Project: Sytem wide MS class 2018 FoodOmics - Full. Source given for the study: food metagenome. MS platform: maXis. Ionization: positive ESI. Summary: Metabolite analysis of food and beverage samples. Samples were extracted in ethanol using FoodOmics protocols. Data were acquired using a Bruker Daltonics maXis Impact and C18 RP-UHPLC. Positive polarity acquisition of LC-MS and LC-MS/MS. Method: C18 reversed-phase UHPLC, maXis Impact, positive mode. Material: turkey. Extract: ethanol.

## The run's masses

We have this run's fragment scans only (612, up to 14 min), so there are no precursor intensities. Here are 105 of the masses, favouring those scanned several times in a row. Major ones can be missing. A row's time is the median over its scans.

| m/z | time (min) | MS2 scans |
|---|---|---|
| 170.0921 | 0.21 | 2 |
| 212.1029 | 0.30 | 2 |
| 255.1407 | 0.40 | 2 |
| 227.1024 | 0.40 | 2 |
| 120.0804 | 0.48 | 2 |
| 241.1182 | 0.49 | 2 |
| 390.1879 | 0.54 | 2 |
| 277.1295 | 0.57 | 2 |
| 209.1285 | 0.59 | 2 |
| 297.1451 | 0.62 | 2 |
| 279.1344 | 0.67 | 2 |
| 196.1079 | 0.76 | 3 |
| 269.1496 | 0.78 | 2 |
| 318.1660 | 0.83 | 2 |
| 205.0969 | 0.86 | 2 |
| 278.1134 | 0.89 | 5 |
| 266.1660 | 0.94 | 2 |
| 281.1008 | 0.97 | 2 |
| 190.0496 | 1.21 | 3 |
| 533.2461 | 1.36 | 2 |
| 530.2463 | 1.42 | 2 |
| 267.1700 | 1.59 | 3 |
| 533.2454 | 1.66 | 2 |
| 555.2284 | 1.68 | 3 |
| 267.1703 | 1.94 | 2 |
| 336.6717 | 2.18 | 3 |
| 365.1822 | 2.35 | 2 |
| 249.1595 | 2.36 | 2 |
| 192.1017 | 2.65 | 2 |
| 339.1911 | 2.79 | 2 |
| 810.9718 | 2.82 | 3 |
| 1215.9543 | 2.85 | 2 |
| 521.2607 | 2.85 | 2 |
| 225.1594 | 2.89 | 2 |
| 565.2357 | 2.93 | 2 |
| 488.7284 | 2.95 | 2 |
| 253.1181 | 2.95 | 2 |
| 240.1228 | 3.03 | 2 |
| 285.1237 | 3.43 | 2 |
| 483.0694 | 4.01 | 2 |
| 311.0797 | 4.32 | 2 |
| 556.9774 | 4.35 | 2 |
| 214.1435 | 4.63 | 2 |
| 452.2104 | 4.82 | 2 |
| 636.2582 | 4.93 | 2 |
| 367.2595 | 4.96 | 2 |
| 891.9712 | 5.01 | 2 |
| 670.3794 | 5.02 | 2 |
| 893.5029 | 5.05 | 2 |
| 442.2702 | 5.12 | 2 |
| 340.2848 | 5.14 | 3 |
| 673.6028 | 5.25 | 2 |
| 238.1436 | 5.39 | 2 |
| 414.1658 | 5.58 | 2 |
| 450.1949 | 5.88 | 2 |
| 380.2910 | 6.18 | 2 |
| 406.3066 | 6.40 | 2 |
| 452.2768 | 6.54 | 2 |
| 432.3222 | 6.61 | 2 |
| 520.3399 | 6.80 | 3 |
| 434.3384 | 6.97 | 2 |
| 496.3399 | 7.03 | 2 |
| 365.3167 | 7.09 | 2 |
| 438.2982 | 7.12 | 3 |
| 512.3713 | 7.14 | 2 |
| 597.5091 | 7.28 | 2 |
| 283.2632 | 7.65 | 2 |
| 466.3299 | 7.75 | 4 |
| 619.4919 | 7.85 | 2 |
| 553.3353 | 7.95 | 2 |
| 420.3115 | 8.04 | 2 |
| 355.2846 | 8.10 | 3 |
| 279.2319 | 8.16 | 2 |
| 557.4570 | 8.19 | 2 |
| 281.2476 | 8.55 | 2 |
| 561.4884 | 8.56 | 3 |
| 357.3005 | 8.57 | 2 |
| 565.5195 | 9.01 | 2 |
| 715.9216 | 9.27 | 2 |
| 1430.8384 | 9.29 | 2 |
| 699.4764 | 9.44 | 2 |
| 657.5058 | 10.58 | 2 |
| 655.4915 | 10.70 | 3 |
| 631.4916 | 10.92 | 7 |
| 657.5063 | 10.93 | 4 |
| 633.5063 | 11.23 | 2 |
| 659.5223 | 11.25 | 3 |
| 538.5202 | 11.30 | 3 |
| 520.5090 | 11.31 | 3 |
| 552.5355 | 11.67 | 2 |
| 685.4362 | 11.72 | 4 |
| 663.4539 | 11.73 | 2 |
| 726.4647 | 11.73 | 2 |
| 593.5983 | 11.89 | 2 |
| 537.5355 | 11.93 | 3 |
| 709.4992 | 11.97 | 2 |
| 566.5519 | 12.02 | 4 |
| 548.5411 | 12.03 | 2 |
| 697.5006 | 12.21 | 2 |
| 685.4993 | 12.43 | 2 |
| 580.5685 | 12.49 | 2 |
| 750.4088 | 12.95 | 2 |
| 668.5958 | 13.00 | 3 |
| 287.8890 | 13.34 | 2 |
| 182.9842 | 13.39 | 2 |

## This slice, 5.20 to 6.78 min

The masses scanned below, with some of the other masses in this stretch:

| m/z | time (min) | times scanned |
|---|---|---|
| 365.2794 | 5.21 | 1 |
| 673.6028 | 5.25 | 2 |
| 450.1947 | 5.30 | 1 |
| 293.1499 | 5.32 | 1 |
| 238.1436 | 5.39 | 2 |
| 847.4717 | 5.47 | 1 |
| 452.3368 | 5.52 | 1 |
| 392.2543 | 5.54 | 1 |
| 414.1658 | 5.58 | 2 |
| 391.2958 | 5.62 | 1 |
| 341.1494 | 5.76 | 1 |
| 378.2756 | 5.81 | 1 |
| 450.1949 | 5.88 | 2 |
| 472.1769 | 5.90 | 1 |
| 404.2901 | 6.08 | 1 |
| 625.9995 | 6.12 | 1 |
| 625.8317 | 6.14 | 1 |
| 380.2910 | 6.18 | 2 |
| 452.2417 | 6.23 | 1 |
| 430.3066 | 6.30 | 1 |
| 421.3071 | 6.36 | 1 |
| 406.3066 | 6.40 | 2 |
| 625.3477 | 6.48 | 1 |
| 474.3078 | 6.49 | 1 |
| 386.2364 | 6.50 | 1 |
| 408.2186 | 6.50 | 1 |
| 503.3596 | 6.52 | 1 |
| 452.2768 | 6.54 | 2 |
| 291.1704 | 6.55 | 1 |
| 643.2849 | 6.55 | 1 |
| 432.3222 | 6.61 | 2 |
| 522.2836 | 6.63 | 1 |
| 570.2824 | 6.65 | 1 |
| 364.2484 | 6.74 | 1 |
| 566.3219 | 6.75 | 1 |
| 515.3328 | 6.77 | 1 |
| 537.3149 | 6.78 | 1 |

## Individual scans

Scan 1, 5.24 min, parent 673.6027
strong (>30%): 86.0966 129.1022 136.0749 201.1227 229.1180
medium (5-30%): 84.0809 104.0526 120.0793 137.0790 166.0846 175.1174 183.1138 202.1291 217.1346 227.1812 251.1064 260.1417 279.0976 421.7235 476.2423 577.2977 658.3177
Small ions: 129.1022 C6H13N2O+, 86.0966 C5H12N+, 84.0809 C5H10N+.

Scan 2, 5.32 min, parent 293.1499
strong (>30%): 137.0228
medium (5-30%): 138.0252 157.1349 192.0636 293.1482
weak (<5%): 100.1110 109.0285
C15H21N2O4+; most likely C15H20N2O4 as [M+H]+. No structure assigned.
Annotated peaks:
  m/z 100.1110 C6H14N+
  m/z 137.0228 C7H5O3+
  m/z 293.1482 precursor

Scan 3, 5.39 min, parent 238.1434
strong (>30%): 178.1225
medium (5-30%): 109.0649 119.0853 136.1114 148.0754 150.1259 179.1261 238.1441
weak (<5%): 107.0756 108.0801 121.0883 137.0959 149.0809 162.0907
C13H20NO3+; most likely C13H19NO3 as [M+H]+. No structure assigned.
Annotated peaks:
  m/z 109.0649 C7H9O+
  m/z 119.0853 C9H11+
  m/z 136.1114 C9H14N+
  m/z 148.0754 C9H10NO+ (C4H10O2 lost)
  m/z 178.1225 C11H16NO+ (C2H4O2 lost)
  m/z 238.1441 precursor

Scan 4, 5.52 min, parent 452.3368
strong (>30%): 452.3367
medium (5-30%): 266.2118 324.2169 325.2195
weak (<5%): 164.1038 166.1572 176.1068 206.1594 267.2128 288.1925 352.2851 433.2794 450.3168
Tentative formulas, best first: C26H46NO5+, score 0.58. Top candidate: [M+H]+ of C26H45NO5. If C26H46NO5+: assigned ions: 352.2851 C21H38NO3+, 324.2169 C18H30NO4+, 266.2118 C16H28NO2+, 176.1068 C11H14NO+.

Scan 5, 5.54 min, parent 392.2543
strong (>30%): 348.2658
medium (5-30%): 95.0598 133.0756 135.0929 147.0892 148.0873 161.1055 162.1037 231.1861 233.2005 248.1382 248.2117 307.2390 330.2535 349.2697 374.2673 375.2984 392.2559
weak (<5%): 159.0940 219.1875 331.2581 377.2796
Small ions: 133.0756 C8H9N2+, 95.0598 C5H7N2+.

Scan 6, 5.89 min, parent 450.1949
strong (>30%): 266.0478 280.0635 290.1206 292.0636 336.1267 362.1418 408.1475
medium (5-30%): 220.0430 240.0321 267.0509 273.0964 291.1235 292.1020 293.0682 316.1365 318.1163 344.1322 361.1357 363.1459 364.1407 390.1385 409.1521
Best ion formula, uncertain: C23H32NO6S+.
Annotated peaks:
  m/z 220.0430 C11H10NO2S+
  m/z 240.0321 C10H10NO4S+
  m/z 266.0478 C12H12NO4S+
  m/z 280.0635 C13H14NO4S+
  m/z 290.1206 C16H20NO2S+
  m/z 292.0636 C14H14NO4S+
  m/z 316.1365 C18H22NO2S+
  m/z 318.1163 C17H20NO3S+
  m/z 336.1267 C17H22NO4S+
  m/z 362.1418 C19H24NO4S+ (C4H8O2 lost)
  m/z 408.1475 C20H26NO6S+ (C3H6 lost)

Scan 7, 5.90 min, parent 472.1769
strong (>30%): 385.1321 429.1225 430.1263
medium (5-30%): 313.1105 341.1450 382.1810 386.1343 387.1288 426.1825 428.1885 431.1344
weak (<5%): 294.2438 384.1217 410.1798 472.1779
Best ion formula, uncertain: C23H31NNaO6S+. Another ion of the same compound would help confirm this.
Annotated peaks:
  m/z 313.1105 C15H21O5S+
  m/z 341.1450 C20H23NO2S+•
  m/z 382.1810 C21H29NNaO2S+ (C2H2O4 lost)
  m/z 384.1217 C19H23NNaO4S+ (C4H8O2 lost)
  m/z 472.1779 precursor

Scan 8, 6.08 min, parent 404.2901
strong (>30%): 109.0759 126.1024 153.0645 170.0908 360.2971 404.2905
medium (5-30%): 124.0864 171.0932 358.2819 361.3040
Small ions: 126.1024 C6H12N3+, 124.0864 C6H10N3+, 109.0759 C6H9N2+.

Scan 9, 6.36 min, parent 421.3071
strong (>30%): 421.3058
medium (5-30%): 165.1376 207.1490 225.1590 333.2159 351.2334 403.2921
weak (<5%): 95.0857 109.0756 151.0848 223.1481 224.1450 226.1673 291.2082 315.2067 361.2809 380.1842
Tentative formulas, best first: C24H41N2O4+, score 0.21. Small ions: 165.1376 C10H17N2+, 109.0756 C6H9N2+, 95.0857 C7H11+.

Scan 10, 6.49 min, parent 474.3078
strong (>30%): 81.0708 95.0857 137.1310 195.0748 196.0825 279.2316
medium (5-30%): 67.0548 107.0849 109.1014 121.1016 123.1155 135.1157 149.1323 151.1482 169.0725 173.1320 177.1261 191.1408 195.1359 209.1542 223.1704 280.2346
Small ions: 173.1320 C13H17+, 151.1482 C11H19+, 149.1323 C11H17+, 109.1014 C8H13+, 107.0849 C8H11+, 95.0857 C7H11+.

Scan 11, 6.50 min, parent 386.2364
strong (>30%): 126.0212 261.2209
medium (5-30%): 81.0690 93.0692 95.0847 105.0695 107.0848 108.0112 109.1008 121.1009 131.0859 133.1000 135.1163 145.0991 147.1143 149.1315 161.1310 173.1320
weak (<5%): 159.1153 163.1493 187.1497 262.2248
A weak lead: FA 18:3 amide of taurine, C20H35NO4S, [M+H]+.
Annotated peaks:
  m/z 81.0690 C6H9+
  m/z 93.0692 C7H9+
  m/z 95.0847 C7H11+
  m/z 105.0695 C8H9+
  m/z 107.0848 C8H11+
  m/z 108.0112 C2H6NO2S+
  m/z 109.1008 C8H13+
  m/z 121.1009 C9H13+
  m/z 126.0212 C2H8NO3S+
  m/z 131.0859 C10H11+
  m/z 133.1000 C10H13+
  m/z 135.1163 C10H15+
  m/z 149.1315 C11H17+
  m/z 173.1320 C13H17+
  m/z 261.2209 C18H29O+

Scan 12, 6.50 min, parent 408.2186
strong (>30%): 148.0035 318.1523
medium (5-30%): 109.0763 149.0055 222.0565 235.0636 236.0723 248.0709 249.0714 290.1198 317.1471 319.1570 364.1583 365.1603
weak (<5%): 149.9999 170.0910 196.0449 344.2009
Appears at about the same time as scan 11, and together they fit one molecule, C20H35NO4S, as [M+H]+ there and [M+Na]+ here. A weak lead: FA 18:3 amide of taurine, C20H35NO4S, [M+Na]+.
Annotated peaks:
  m/z 149.9999 C7H4NOS+
  m/z 248.0709 C11H15NNaO2S+
  m/z 344.2009 C19H31NNaOS+ (CH2O2 + H2O lost)

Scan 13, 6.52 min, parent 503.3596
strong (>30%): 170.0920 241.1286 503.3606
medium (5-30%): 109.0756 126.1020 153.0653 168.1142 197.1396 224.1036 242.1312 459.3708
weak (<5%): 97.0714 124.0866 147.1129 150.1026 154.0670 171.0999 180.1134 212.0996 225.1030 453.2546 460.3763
C28H47N4O4+; most likely C28H46N4O4 as [M+H]+. No structure assigned.
Possible structures for C28H46N4O4 [M+H]+ (probability):
  CCCCCC=CCC=CCCCCCCCC(=O)NCCC(=O)NC(Cc1cncn1C)C(=O)O (in silico) (0.22)
  something else (0.78)
Annotated peaks:
  m/z 109.0756 C6H9N2+
  m/z 124.0866 C6H10N3+
  m/z 126.1020 C6H12N3+
  m/z 153.0653 C7H9N2O2+
  m/z 170.0920 C7H12N3O2+
  m/z 180.1134 C9H14N3O+
  m/z 197.1396 C9H17N4O+
  m/z 224.1036 C12H16O4+•
  m/z 241.1286 C10H17N4O3+
  m/z 503.3606 precursor

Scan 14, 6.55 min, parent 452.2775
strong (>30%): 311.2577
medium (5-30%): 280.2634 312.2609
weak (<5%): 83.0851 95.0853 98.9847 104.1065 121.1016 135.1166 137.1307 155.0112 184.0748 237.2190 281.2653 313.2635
Fragments are those of a lysophosphatidylethanolamine. Mass fits LPE 16:1, C21H42NO7P, as [M+H]+.
Annotated peaks:
  m/z 280.2634 C18H34NO+
  m/z 311.2577 C19H35O3+

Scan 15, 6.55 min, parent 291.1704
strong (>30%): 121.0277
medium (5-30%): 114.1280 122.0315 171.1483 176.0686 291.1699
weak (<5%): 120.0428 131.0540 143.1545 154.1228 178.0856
C16H23N2O3+; most likely C16H22N2O3 as [M+H]+. No structure assigned.
Annotated peaks:
  m/z 114.1280 C7H16N+
  m/z 121.0277 C7H5O2+
  m/z 171.1483 C9H19N2O+
  m/z 291.1699 precursor

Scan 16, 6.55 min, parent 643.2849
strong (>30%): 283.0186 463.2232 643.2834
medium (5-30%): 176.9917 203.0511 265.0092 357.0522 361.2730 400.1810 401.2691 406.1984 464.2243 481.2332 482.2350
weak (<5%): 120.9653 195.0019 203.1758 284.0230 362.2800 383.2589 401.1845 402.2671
A weak lead: LPI 20:4, C29H49O12P, [M+Na]+.
Annotated peaks:
  m/z 176.9917 C3H7NaO5P+
  m/z 195.0019 C3H9NaO6P+
  m/z 283.0186 C6H13NaO9P+
  m/z 361.2730 C23H37O3+
  m/z 401.1845 C21H31NaO4P+
  m/z 401.2691 C25H37O4+
  m/z 406.1984 C22H30O7+•
  m/z 643.2834 precursor

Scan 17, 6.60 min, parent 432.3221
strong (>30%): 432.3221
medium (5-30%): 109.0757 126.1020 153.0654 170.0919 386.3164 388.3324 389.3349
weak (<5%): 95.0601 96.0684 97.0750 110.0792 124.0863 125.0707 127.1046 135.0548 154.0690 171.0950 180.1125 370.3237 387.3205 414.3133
C25H42N3O3+; most likely C25H41N3O3 as [M+H]+. No structure assigned.
Annotated peaks:
  m/z 97.0750 C5H9N2+
  m/z 109.0757 C6H9N2+
  m/z 124.0863 C6H10N3+
  m/z 126.1020 C6H12N3+
  m/z 153.0654 C7H9N2O2+
  m/z 170.0919 C7H12N3O2+
  m/z 386.3164 C24H40N3O+ (CH2O2 lost)
  m/z 388.3324 C24H42N3O+ (CO2 lost)
  m/z 432.3221 precursor

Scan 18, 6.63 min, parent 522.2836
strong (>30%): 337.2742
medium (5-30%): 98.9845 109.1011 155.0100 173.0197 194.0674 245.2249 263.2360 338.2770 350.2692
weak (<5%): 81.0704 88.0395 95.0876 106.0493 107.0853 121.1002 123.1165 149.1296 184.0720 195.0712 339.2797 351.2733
Probably LPS 18:2, C24H44NO9P, as [M+H]+.
Annotated peaks:
  m/z 98.9845 H4O4P+
  m/z 109.1011 C8H13+
  m/z 155.0100 C3H8O5P+
  m/z 173.0197 C3H10O6P+
  m/z 245.2249 C18H29+
  m/z 263.2360 C18H31O+
  m/z 337.2742 C21H37O3+
  m/z 350.2692 C21H36NO3+

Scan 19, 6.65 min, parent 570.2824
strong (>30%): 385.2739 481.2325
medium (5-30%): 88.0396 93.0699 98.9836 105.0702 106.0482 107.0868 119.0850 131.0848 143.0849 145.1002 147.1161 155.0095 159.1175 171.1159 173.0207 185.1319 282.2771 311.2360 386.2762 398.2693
[M+H]+ of C28H44NO9P. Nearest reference: LPS 22:6; the fit is partial.
Annotated peaks:
  m/z 93.0699 C7H9+
  m/z 98.9836 H4O4P+
  m/z 105.0702 C8H9+
  m/z 119.0850 C9H11+
  m/z 131.0848 C10H11+
  m/z 143.0849 C11H11+
  m/z 145.1002 C11H13+
  m/z 147.1161 C11H15+
  m/z 155.0095 C3H8O5P+
  m/z 171.1159 C13H15+
  m/z 173.0207 C3H10O6P+
  m/z 185.1319 C14H17+
  m/z 311.2360 C22H31O+
  m/z 385.2739 C25H37O3+
  m/z 398.2693 C25H36NO3+

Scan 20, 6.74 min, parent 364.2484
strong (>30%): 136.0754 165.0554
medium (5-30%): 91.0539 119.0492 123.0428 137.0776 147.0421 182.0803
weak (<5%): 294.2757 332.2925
[M+H]+, C21H33NO4, CCCCCCCCCCCC(=O)NC(Cc1ccc(O)cc1)C(=O)O, N-Dodecanoyl-L-Tyrosine [level 2] The spectrum does not place double bonds or branches.
Annotated peaks:
  m/z 91.0539 C7H7+
  m/z 119.0492 C8H7O+
  m/z 123.0428 C7H7O2+
  m/z 136.0754 C8H10NO+
  m/z 182.0803 C9H12NO3+

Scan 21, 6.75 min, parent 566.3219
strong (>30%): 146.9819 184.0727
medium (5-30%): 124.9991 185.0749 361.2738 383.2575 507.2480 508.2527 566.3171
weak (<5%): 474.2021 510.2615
Ion formula C28H50NNaO7P+; adduct and structure open. Class: Glycerophospholipids.
Annotated peaks:
  m/z 146.9819 C2H5NaO4P+
  m/z 361.2738 C23H37O3+
  m/z 383.2575 C25H35O3+
  m/z 507.2480 C25H41NaO7P+ (C3H9N lost)
  m/z 566.3171 precursor

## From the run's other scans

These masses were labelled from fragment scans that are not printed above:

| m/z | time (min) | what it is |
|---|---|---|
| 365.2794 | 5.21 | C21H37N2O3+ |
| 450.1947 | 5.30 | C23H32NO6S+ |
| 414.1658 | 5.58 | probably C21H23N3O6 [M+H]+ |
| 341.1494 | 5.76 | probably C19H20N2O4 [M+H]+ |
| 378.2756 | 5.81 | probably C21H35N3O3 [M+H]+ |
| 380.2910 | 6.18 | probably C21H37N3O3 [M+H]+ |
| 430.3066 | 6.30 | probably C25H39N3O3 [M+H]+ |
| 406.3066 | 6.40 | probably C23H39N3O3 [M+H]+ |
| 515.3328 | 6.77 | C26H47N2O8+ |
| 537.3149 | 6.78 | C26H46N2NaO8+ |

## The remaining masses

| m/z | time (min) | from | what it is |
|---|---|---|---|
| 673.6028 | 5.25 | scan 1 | unassigned |
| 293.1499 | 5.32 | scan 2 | probably C15H20N2O4 [M+H]+ |
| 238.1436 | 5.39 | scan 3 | probably C13H19NO3 [M+H]+ |
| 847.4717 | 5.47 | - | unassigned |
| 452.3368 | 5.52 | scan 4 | unassigned |
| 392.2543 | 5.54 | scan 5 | unassigned |
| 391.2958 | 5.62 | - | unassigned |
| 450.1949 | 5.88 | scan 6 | tentatively C23H32NO6S+ |
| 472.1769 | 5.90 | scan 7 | tentatively C23H31NNaO6S+ |
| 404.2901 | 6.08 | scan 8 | unassigned |
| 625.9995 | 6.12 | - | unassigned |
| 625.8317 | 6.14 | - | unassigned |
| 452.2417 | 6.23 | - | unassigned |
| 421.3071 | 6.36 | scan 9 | unassigned |
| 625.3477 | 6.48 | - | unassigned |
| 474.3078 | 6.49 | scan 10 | unassigned |
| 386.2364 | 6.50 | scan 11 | tentatively FA 18:3 amide of taurine, C20H35NO4S [M+H]+ |
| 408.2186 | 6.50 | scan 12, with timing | probably [M+Na]+ of the molecule that gives 386.2364 (tentatively FA 18:3 amide of taurine) |
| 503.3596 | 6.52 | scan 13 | probably C28H46N4O4 [M+H]+ |
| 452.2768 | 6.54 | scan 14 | LPE 16:1, C21H42NO7P [M+H]+ |
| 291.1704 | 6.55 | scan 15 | probably C16H22N2O3 [M+H]+ |
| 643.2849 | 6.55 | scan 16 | tentatively LPI 20:4, C29H49O12P [M+Na]+ |
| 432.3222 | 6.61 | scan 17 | probably C25H41N3O3 [M+H]+ |
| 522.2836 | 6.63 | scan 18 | likely LPS 18:2, C24H44NO9P [M+H]+ |
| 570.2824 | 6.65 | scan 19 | tentatively LPS 22:6 or an isomer, C28H44NO9P [M+H]+ |
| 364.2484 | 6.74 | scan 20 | putatively N-Dodecanoyl-L-Tyrosine or an isomer, C21H33NO4 [M+H]+ |
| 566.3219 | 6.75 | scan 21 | C28H50NNaO7P+ |

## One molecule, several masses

- At 6.50 min, 2 masses probably come from one molecule, tentatively FA 18:3 amide of taurine (C20H35NO4S): 386.2364 [M+H]+ and 408.2186 [M+Na]+.